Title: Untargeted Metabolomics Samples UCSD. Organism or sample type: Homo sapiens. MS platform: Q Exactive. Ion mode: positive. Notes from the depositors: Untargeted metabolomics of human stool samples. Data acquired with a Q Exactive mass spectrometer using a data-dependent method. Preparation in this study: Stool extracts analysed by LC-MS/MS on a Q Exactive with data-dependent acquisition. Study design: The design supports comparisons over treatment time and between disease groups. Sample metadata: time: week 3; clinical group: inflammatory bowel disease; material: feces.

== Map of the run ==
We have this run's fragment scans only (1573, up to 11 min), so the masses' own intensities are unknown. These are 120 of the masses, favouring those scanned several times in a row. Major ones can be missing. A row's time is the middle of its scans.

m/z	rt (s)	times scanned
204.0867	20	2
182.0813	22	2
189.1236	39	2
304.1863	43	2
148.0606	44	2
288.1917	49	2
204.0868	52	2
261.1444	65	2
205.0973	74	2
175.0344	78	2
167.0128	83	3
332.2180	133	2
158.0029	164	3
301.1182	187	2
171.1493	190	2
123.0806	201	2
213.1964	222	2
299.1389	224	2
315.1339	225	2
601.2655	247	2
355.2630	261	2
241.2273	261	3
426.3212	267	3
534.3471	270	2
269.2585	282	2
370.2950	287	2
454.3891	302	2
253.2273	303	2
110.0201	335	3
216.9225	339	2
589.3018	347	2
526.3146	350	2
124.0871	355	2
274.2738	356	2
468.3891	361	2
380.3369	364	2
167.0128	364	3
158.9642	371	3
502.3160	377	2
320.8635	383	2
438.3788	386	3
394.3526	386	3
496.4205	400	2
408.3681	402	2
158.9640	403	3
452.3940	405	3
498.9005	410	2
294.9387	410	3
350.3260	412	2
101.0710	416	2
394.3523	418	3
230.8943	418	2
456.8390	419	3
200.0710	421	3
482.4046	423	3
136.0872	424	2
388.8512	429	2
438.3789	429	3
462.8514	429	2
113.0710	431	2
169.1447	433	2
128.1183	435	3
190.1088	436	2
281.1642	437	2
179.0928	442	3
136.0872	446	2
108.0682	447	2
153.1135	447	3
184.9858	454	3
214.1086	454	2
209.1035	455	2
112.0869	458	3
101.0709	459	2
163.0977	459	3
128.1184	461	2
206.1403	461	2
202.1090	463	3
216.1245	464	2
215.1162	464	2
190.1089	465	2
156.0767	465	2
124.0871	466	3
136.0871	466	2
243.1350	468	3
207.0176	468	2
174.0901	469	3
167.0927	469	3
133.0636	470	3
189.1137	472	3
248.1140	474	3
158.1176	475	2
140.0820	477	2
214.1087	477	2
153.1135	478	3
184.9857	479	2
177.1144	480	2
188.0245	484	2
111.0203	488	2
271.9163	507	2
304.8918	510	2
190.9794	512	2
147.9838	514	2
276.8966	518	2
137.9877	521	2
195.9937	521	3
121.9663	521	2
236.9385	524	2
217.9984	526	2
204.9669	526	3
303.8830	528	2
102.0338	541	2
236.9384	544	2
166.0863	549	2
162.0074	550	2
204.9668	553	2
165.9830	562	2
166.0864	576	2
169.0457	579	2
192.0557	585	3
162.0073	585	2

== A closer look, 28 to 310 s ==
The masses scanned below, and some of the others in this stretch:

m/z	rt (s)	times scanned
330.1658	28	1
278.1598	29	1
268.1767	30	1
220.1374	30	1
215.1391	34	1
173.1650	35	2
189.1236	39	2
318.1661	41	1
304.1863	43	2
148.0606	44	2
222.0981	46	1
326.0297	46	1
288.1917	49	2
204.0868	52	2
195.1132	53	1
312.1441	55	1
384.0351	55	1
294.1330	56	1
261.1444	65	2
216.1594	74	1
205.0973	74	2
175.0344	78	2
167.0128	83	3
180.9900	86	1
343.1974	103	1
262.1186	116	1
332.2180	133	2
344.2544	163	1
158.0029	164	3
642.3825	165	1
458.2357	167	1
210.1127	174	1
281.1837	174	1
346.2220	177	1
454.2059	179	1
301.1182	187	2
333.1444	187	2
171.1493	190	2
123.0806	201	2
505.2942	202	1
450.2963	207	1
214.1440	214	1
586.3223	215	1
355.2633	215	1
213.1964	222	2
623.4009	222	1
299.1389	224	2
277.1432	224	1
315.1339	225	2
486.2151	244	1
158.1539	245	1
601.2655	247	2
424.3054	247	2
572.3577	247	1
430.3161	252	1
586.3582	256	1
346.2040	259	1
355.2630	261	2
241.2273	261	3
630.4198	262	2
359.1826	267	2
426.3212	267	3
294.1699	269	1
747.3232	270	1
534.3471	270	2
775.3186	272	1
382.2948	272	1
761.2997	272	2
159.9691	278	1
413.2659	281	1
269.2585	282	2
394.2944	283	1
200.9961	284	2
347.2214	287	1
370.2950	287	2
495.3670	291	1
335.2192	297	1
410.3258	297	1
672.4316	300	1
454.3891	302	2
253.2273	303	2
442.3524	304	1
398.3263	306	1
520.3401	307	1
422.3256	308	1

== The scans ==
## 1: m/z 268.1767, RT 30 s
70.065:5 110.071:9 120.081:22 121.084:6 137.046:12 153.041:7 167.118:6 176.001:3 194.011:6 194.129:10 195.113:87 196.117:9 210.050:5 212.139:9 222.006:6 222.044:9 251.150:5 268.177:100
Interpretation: Tentative composition C12H22N5O2+. Confidence 0.55.
Annotated peaks:
- m/z 70.065 C4H8N+
- m/z 110.071 C5H8N3+
- m/z 120.081 C8H10N+
- m/z 137.046 C5H5N4O+
- m/z 153.041 C5H5N4O2+
- m/z 167.118 C9H15N2O+
- m/z 194.129 C10H16N3O+
- m/z 195.113 C10H15N2O2+
- m/z 212.139 C10H18N3O2+
- m/z 251.150 C12H19N4O2+
- m/z 268.177 C12H22N5O2+ precursor

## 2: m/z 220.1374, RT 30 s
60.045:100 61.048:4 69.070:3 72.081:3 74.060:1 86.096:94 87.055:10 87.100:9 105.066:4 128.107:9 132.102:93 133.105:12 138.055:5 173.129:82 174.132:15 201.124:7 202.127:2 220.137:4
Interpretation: [M+H]+ of C9H18N2O4; a weak lead is Serylleucine, CC(C)CC(NC(=O)C(N)CO)C(=O)O or something close to it. The selected precursor is its M+1 isotope peak. Confidence 0.61.

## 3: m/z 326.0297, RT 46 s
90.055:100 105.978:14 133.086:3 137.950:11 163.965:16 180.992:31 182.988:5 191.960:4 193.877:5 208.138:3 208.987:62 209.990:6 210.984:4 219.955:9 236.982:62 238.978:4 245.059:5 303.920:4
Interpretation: Fragments with one fitting formula: 90.055 C3H8NO2+. Ranked ion formulas (unconfirmed): C8H14N3O7P2+ 0.20. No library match.

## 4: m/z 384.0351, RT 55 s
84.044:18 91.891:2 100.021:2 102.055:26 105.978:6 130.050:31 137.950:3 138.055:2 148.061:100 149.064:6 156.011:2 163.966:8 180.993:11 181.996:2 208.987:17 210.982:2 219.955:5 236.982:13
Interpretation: Fragments with one fitting formula: 148.061 C5H10NO4+, 130.050 C5H8NO3+, 102.055 C4H8NO2+, 84.044 C4H6NO+. Often a marker: 84.044 (glutamate or glutamine fragment); isomers are possible. No formula scored well. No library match.

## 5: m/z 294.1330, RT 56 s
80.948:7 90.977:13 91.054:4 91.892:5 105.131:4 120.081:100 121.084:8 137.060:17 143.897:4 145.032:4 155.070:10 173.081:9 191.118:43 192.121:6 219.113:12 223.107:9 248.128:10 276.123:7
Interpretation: Tentative composition C15H20NO5+. Confidence 0.81.
Annotated peaks:
- m/z 120.081 C8H10N+
- m/z 137.060 C8H9O2+
- m/z 155.070 C8H11O3+
- m/z 173.081 C8H13O4+
- m/z 248.128 C14H18NO3+
- m/z 276.123 C15H18NO4+

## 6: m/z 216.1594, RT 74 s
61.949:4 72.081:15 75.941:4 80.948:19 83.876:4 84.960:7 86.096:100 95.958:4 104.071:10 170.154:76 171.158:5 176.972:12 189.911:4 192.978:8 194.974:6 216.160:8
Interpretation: Ion C11H22NO3+, likely [M+H]+ of C11H21NO3; structure open. Confidence 0.93. Class: Carboxylic acids and derivatives. A better scan would help confirm this.
Annotated peaks:
- m/z 72.081 C4H10N+
- m/z 86.096 C5H12N+
- m/z 104.071 C4H10NO2+
- m/z 170.154 C10H20NO+
- m/z 216.160 C11H22NO3+ precursor

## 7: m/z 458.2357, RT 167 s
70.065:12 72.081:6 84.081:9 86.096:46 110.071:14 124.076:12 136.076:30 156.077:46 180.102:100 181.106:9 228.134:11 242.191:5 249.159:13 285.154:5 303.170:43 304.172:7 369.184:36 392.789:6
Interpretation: Fragments with one fitting formula: 156.077 C6H10N3O2+, 136.076 C8H10NO+, 124.076 C7H10NO+, 110.071 C5H8N3+, 86.096 C5H12N+, 84.081 C5H10N+, 72.081 C4H10N+, 70.065 C4H8N+. Often a marker: 136.076 (tyrosine immonium), 86.096 (leucine or isoleucine immonium); isomers are possible. No formula scored well. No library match.

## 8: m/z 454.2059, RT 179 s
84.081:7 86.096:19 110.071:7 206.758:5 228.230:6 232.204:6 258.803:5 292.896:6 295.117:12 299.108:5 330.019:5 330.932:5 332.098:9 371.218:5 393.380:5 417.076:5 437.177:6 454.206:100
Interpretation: The ion is C21H29N5NaO5+. This ion alone may not settle the call.

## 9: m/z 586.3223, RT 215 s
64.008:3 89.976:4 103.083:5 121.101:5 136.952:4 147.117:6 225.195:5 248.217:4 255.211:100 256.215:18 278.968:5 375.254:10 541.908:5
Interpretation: Fragments with one fitting formula: 147.117 C11H15+, 121.101 C9H13+. No formula scored well. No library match.

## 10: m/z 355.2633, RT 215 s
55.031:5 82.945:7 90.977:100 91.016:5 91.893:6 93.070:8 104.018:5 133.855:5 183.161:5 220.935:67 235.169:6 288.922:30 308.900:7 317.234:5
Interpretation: Tentative composition C24H35O2+. A better scan would help confirm this. Much of the strong signal is not assigned to this ion.

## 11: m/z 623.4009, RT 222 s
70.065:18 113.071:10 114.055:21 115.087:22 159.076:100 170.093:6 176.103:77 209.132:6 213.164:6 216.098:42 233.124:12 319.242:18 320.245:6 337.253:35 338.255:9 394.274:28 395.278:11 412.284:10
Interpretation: Ion C32H55N4O8+, likely [M+H]+ of C32H54N4O8; structure open. Confidence 0.96. Class: Steroids and steroid derivatives.
Candidates for C32H54N4O8 [M+H]+, with the chance of each:
- CC(CCC(=O)NCC(=O)NC(CCCNC(N)=O)C(=O)O)C1CCC2C3C(O)CC4CC(O)CCC4(C)C3CC(O)C12C (in silico) 0.21
- other 0.79
Annotated peaks:
- m/z 70.065 C4H8N+
- m/z 113.071 C5H9N2O+
- m/z 114.055 C5H8NO2+
- m/z 115.087 C5H11N2O+
- m/z 159.076 C6H11N2O3+
- m/z 170.093 C7H12N3O2+
- m/z 176.103 C6H14N3O3+
- m/z 209.132 C16H17+
- m/z 213.164 C16H21+
- m/z 216.098 C8H14N3O4+
- m/z 233.124 C8H17N4O4+
- m/z 319.242 C24H31+
- m/z 337.253 C24H33O+
- m/z 412.284 C26H38NO3+

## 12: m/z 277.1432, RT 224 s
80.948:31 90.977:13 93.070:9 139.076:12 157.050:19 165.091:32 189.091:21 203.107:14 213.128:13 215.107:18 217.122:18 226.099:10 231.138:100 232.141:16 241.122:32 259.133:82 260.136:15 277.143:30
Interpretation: Ion C16H21O4+, likely [M+H]+ of C16H20O4; structure open. Confidence 0.82.
Candidates, with the chance of each:
- CC1=C(C)C(=O)C(CCC2(C)CCC(=O)O2)=C(C)C1=O as [M+H]+ 0.21
- CC(=CCC1=C(C)C(=O)C(C)=C(C)C1=O)CCC(=O)O as [M+H]+ 0.16
- Tocopheronic acid, CC1=C(C)C(=O)C(CCC(C)(O)CCC(=O)O)=C(C)C1=O as [M+H-H2O]+ 0.07
- other 0.56
Annotated peaks:
- m/z 93.070 C7H9+
- m/z 139.076 C8H11O2+
- m/z 157.050 C7H9O4+
- m/z 165.091 C10H13O2+
- m/z 189.091 C12H13O2+
- m/z 203.107 C13H15O2+
- m/z 213.128 C15H17O+
- m/z 215.107 C14H15O2+
- m/z 217.122 C14H17O2+
- m/z 231.138 C15H19O2+
- m/z 241.122 C16H17O2+
- m/z 259.133 C16H19O3+
- m/z 277.143 C16H21O4+ precursor

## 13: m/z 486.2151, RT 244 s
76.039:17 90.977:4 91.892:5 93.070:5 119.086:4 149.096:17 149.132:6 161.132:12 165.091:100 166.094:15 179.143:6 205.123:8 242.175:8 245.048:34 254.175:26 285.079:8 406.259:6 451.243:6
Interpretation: Fragments with one fitting formula: 161.132 C12H17+, 149.132 C11H17+, 149.096 C10H13O+, 76.039 C2H6NO2+. Ranked ion formulas (unconfirmed): C23H36NO8S+ 0.29. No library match.

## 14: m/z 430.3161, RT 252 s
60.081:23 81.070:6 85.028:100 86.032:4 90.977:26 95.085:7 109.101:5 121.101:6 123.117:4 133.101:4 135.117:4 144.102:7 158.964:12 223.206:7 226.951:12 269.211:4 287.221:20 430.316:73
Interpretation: [M+H]+ of CAR 16:1;O2, C23H43NO6 (rule-based lipid annotation).
Annotated peaks:
- m/z 60.081 C3H10N+
- m/z 81.070 C6H9+
- m/z 85.028 C4H5O2+
- m/z 95.085 C7H11+
- m/z 109.101 C8H13+
- m/z 121.101 C9H13+
- m/z 135.117 C10H15+
- m/z 144.102 C7H14NO2+
- m/z 223.206 C15H27O+
- m/z 287.221 C16H31O4+
- m/z 430.316 C23H44NO6+ precursor

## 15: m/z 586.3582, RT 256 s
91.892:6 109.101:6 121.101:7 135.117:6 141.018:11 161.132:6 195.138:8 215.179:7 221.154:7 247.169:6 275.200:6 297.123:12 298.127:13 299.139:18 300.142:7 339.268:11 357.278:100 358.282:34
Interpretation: Ion C30H52NO10+, likely [M+NH4]+ of C30H48O10; structure open. Confidence 0.95.
Candidates for C30H48O10 [M+NH4]+, with the chance of each:
- CC(CCC(=O)O)C1CCC2C3C(O)CC4CC(OC5OC(C(=O)O)C(O)C(O)C5O)CCC4(C)C3CCC12C 0.14
- chenodeoxycholoyl-24-O-(beta-glucuronate), CC(CCC(=O)OC1OC(C(=O)O)C(O)C(O)C1O)C1CCC2C3C(O)CC4CC(O)CCC4(C)C3CCC12C 0.11
- hyodeoxycholate 6-O-(beta-glucuronate), CC(CCC(=O)O)C1CCC2C3CC(OC4OC(C(=O)O)C(O)C(O)C4O)C4CC(O)CCC4(C)C3CCC12C 0.06
- deoxycholic acid 3-glucuronide, CC(CCC(=O)O)C1CCC2C3CCC4CC(OC5OC(C(=O)O)C(O)C(O)C5O)CCC4(C)C3CC(O)C12C 0.05
- other 0.64
Annotated peaks:
- m/z 109.101 C8H13+
- m/z 121.101 C9H13+
- m/z 135.117 C10H15+
- m/z 141.018 C6H5O4+
- m/z 161.132 C12H17+
- m/z 195.138 C12H19O2+
- m/z 215.179 C16H23+
- m/z 221.154 C14H21O2+
- m/z 247.169 C16H23O2+
- m/z 275.200 C18H27O2+
- m/z 357.278 C24H37O2+

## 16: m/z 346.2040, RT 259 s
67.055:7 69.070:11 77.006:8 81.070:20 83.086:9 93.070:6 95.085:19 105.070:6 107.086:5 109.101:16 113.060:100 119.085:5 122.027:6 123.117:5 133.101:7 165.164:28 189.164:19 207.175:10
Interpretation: The ion is C17H32NO4S+. Confidence 0.97.
Annotated peaks:
- m/z 67.055 C5H7+
- m/z 69.070 C5H9+
- m/z 77.006 C2H5OS+
- m/z 81.070 C6H9+
- m/z 83.086 C6H11+
- m/z 93.070 C7H9+
- m/z 95.085 C7H11+
- m/z 105.070 C8H9+
- m/z 107.086 C8H11+
- m/z 109.101 C8H13+
- m/z 113.060 C6H9O2+
- m/z 119.085 C9H11+
- m/z 122.027 C3H8NO2S+
- m/z 123.117 C9H15+
- m/z 133.101 C10H13+
- m/z 165.164 C12H21+
- m/z 189.164 C14H21+
- m/z 207.175 C14H23O+

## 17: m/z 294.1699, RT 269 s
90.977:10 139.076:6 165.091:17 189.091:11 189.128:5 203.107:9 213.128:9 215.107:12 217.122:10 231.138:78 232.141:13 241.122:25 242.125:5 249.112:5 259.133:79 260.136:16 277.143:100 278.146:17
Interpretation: Ion C16H24NO4+, likely [M+NH4]+ of C16H20O4; structure open. Confidence 0.97.
Candidates for C16H20O4 [M+NH4]+, with the chance of each:
- CC1=C(C)C(=O)C(CCC2(C)CCC(=O)O2)=C(C)C1=O 0.24
- CC(=CCC1=C(C)C(=O)C(C)=C(C)C1=O)CCC(=O)O 0.16
- other 0.60
Annotated peaks:
- m/z 139.076 C8H11O2+
- m/z 165.091 C10H13O2+
- m/z 189.091 C12H13O2+
- m/z 189.128 C13H17O+
- m/z 203.107 C13H15O2+
- m/z 213.128 C15H17O+
- m/z 215.107 C14H15O2+
- m/z 217.122 C14H17O2+
- m/z 231.138 C15H19O2+
- m/z 241.122 C16H17O2+
- m/z 249.112 C14H17O4+
- m/z 259.133 C16H19O3+
- m/z 277.143 C16H21O4+

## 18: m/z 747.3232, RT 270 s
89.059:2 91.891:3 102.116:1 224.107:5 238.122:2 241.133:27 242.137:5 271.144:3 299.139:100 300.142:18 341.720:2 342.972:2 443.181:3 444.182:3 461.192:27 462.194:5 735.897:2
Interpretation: [M+H]+ of C39H46N4O11; a weak lead is C=CC1=C(C)C(=Cc2[nH]c(Cc3[nH]c(C=C4NC(=O)C(C)=C4C=C)c(C)c3CCC(=O)OCC3OC(O)C(O)C(O)C3O)c(CCC(=O)O)c2C)NC1=O or something close to it. Confidence 0.52.
Candidates for C39H46N4O11 [M+H]+, with the chance of each:
- C=CC1=C(C)C(=Cc2[nH]c(Cc3[nH]c(C=C4NC(=O)C(C)=C4C=C)c(C)c3CCC(=O)OCC3OC(O)C(O)C(O)C3O)c(CCC(=O)O)c2C)NC1=O 0.08
- C=CC1=C(C)C(=Cc2[nH]c(Cc3[nH]c(C=C4NC(=O)C(C)=C4C=C)c(C)c3CCC(=O)O)c(CCC(=O)OC3OC(CO)C(O)C(O)C3O)c2C)NC1=O 0.08
- C=CC1=C(C)C(=Cc2[nH]c(Cc3[nH]c(C=C4NC(=O)C(C)=C4C=C)c(C)c3CCC(=O)O)c(CCC(=O)OC3C(O)OC(CO)C(O)C3O)c2C)NC1=O (in silico) 0.03
- other 0.81
Annotated peaks:
- m/z 224.107 C15H14NO+
- m/z 241.133 C15H17N2O+
- m/z 299.139 C17H19N2O3+
- m/z 461.192 C23H29N2O8+

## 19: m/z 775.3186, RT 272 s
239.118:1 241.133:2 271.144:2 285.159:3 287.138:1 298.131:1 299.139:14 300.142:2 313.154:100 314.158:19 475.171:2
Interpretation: The ion is C40H47N4O12+. Confidence 0.97. Class: Tetrapyrroles and derivatives.
Annotated peaks:
- m/z 299.139 C17H19N2O3+
- m/z 313.154 C18H21N2O3+

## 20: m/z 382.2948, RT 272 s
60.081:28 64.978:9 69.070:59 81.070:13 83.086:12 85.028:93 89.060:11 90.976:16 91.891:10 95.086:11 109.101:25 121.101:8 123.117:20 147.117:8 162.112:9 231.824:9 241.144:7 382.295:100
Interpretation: The ion is C22H40NO4+. Confidence 1.00.
Annotated peaks:
- m/z 60.081 C3H10N+
- m/z 69.070 C5H9+
- m/z 81.070 C6H9+
- m/z 83.086 C6H11+
- m/z 85.028 C4H5O2+
- m/z 95.086 C7H11+
- m/z 109.101 C8H13+
- m/z 121.101 C9H13+
- m/z 123.117 C9H15+
- m/z 147.117 C11H15+
- m/z 162.112 C7H16NO3+
- m/z 241.144 C13H21O4+
- m/z 382.295 C22H40NO4+ precursor

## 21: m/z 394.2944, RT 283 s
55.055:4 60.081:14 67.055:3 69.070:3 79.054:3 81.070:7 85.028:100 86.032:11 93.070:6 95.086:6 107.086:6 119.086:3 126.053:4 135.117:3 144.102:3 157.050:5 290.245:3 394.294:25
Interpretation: The ion is C23H40NO4+. Confidence 1.00. Class: Fatty Acyls.
Annotated peaks:
- m/z 60.081 C3H10N+
- m/z 81.070 C6H9+
- m/z 85.028 C4H5O2+
- m/z 93.070 C7H9+
- m/z 95.086 C7H11+
- m/z 107.086 C8H11+
- m/z 157.050 C7H9O4+
- m/z 394.294 C23H40NO4+ precursor

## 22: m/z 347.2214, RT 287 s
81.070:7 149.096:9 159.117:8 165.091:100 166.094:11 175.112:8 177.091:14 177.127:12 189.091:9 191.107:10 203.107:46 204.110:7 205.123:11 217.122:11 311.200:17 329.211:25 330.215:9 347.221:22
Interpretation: The ion is C21H31O4+. Confidence 1.00.
Annotated peaks:
- m/z 81.070 C6H9+
- m/z 149.096 C10H13O+
- m/z 159.117 C12H15+
- m/z 165.091 C10H13O2+
- m/z 175.112 C12H15O+
- m/z 177.091 C11H13O2+
- m/z 177.127 C12H17O+
- m/z 189.091 C12H13O2+
- m/z 191.107 C12H15O2+
- m/z 203.107 C13H15O2+
- m/z 205.123 C13H17O2+
- m/z 217.122 C14H17O2+
- m/z 311.200 C21H27O2+
- m/z 329.211 C21H29O3+
- m/z 347.221 C21H31O4+ precursor

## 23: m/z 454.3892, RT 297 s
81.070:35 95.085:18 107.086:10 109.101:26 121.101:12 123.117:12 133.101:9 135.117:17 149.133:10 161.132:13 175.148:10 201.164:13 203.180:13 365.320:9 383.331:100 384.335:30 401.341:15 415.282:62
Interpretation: Ion C27H52NO4+, likely [M+NH4]+ of C27H48O4; structure open. Confidence 0.91. Class: Steroids and steroid derivatives.
Annotated peaks:
- m/z 81.070 C6H9+
- m/z 95.085 C7H11+
- m/z 107.086 C8H11+
- m/z 109.101 C8H13+
- m/z 121.101 C9H13+
- m/z 123.117 C9H15+
- m/z 133.101 C10H13+
- m/z 135.117 C10H15+
- m/z 149.133 C11H17+
- m/z 161.132 C12H17+
- m/z 175.148 C13H19+
- m/z 201.164 C15H21+
- m/z 203.180 C15H23+
- m/z 365.320 C27H41+
- m/z 383.331 C27H43O+
- m/z 401.341 C27H45O2+

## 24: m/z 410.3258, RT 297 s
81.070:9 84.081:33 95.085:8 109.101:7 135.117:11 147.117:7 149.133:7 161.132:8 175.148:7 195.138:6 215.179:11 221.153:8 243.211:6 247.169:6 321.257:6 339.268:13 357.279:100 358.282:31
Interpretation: The ion is C24H44NO4+. Confidence 1.00. Class: Steroids and steroid derivatives.
Annotated peaks:
- m/z 81.070 C6H9+
- m/z 95.085 C7H11+
- m/z 109.101 C8H13+
- m/z 135.117 C10H15+
- m/z 147.117 C11H15+
- m/z 149.133 C11H17+
- m/z 161.132 C12H17+
- m/z 175.148 C13H19+
- m/z 195.138 C12H19O2+
- m/z 215.179 C16H23+
- m/z 221.153 C14H21O2+
- m/z 321.257 C24H33+
- m/z 339.268 C24H35O+
- m/z 357.279 C24H37O2+

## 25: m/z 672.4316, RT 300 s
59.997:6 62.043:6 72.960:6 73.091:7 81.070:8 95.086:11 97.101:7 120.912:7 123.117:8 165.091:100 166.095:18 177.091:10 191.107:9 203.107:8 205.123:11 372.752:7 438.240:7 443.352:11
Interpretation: Ion C35H62NO11+, likely [M+NH4]+ of C35H58O11; structure open. Confidence 0.93.
Annotated peaks:
- m/z 81.070 C6H9+
- m/z 95.086 C7H11+
- m/z 97.101 C7H13+
- m/z 123.117 C9H15+
- m/z 165.091 C10H13O2+
- m/z 177.091 C11H13O2+
- m/z 191.107 C12H15O2+
- m/z 203.107 C13H15O2+
- m/z 205.123 C13H17O2+
- m/z 443.352 C29H47O3+

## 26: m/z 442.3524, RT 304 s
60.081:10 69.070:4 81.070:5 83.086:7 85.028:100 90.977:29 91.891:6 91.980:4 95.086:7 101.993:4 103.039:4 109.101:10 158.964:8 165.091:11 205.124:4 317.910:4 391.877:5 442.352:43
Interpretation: CAR 18:1;O, C25H47NO5, [M+H]+; acylcarnitine by its class-specific fragments.
Annotated peaks:
- m/z 60.081 C3H10N+
- m/z 81.070 C6H9+
- m/z 83.086 C6H11+
- m/z 85.028 C4H5O2+
- m/z 95.086 C7H11+
- m/z 109.101 C8H13+
- m/z 165.091 C10H13O2+
- m/z 442.352 C25H48NO5+ precursor

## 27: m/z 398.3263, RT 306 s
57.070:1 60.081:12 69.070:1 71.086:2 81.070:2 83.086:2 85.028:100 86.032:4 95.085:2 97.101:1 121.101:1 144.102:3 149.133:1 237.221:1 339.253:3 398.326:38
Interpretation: [M+H]+ of CAR 16:1, C23H43NO4 (rule-based lipid annotation).
Annotated peaks:
- m/z 60.081 C3H10N+
- m/z 85.028 C4H5O2+
- m/z 398.326 C23H44NO4+ precursor

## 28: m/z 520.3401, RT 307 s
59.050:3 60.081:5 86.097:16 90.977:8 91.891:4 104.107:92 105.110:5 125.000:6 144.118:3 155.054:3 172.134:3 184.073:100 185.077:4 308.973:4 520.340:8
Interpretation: [M+H]+ of LPC 18:2, C26H50NO7P (rule-based lipid annotation).
Annotated peaks:
- m/z 60.081 C3H10N+
- m/z 86.097 C5H12N+
- m/z 104.107 C5H14NO+
- m/z 125.000 C2H6O4P+
- m/z 184.073 C5H15NO4P+
- m/z 520.340 C26H51NO7P+ precursor

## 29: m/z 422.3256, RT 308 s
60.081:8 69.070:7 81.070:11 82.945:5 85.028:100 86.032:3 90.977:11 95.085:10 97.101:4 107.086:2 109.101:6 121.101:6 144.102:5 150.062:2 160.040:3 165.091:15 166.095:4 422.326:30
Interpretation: The ion is C25H44NO4+. Confidence 1.00. Class: Fatty Acyls.
Annotated peaks:
- m/z 60.081 C3H10N+
- m/z 69.070 C5H9+
- m/z 81.070 C6H9+
- m/z 85.028 C4H5O2+
- m/z 95.085 C7H11+
- m/z 109.101 C8H13+
- m/z 121.101 C9H13+
- m/z 144.102 C7H14NO2+
- m/z 165.091 C10H13O2+
- m/z 422.326 C25H44NO4+ precursor

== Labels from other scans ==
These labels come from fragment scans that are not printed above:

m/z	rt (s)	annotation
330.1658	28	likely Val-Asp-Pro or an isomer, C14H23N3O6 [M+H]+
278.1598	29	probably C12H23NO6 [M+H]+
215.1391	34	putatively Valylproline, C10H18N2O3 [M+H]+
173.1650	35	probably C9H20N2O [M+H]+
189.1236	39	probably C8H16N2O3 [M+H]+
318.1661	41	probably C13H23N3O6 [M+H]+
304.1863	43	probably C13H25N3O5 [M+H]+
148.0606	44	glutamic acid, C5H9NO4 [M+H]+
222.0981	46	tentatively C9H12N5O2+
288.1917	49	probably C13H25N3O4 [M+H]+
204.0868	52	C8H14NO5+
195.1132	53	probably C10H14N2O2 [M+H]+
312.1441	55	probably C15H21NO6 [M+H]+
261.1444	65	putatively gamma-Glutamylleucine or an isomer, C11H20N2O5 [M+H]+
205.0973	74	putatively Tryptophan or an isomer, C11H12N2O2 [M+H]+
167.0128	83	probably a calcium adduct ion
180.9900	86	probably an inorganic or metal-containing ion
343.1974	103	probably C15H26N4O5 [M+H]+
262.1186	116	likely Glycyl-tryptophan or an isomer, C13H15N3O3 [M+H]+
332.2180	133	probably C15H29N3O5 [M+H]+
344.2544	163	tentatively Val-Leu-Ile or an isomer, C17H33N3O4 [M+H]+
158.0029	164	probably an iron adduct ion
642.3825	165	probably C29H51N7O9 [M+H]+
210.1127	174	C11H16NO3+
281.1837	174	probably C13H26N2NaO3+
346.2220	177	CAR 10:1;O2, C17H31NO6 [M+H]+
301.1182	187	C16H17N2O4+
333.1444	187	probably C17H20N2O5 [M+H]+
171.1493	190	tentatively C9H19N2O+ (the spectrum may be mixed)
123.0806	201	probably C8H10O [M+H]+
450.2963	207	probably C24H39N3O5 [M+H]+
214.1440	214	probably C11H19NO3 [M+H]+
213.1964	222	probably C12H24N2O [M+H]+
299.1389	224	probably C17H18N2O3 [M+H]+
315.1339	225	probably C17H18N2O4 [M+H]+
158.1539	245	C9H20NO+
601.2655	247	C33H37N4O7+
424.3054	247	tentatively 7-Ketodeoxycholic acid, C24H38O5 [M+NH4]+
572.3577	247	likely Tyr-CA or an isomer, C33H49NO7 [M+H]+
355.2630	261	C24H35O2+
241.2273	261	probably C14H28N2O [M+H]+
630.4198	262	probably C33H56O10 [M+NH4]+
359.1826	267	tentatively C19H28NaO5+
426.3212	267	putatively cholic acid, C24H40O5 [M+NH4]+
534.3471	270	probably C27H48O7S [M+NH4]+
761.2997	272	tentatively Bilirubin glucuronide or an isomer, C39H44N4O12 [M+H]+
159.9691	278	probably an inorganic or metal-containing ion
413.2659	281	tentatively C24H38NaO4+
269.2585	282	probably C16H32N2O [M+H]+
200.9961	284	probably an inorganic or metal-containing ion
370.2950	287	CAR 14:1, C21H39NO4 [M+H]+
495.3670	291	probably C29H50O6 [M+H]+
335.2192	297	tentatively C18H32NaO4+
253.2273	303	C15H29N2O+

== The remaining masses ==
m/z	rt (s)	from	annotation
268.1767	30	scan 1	tentatively C12H22N5O2+
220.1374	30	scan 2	perhaps an isotope peak of C9H19N2O4+
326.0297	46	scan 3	no label
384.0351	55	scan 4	no label
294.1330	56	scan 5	tentatively C15H20NO5+
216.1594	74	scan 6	probably C11H21NO3 [M+H]+
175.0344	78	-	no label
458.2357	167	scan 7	no label
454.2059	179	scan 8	probably C21H29N5NaO5+
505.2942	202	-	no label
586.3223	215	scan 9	no label
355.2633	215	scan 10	tentatively C24H35O2+ (the spectrum may be mixed)
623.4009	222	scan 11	probably C32H54N4O8 [M+H]+
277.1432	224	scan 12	probably C16H20O4 [M+H]+
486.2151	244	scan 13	no label
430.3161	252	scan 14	CAR 16:1;O2, C23H43NO6 [M+H]+
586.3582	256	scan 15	probably C30H48O10 [M+NH4]+
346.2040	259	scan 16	C17H32NO4S+
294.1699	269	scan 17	probably C16H20O4 [M+NH4]+
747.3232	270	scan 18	tentatively C=CC1=C(C)C(=Cc2[nH]c(Cc3[nH]c(C=C4NC(=O)C(C)=C4C=C)c(C)c3CCC(=O)OCC3OC(O)C(O)C(O)C3O)c(CCC(=O)O)c2C)NC1=O or an isomer, C39H46N4O11 [M+H]+
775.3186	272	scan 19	C40H47N4O12+
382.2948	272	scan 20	C22H40NO4+
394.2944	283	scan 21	C23H40NO4+
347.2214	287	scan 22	C21H31O4+
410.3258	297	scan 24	C24H44NO4+
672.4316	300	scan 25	probably C35H58O11 [M+NH4]+
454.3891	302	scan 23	probably C27H48O4 [M+NH4]+
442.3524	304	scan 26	CAR 18:1;O, C25H47NO5 [M+H]+
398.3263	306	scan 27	CAR 16:1, C23H43NO4 [M+H]+
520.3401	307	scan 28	LPC 18:2, C26H50NO7P [M+H]+
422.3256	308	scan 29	C25H44NO4+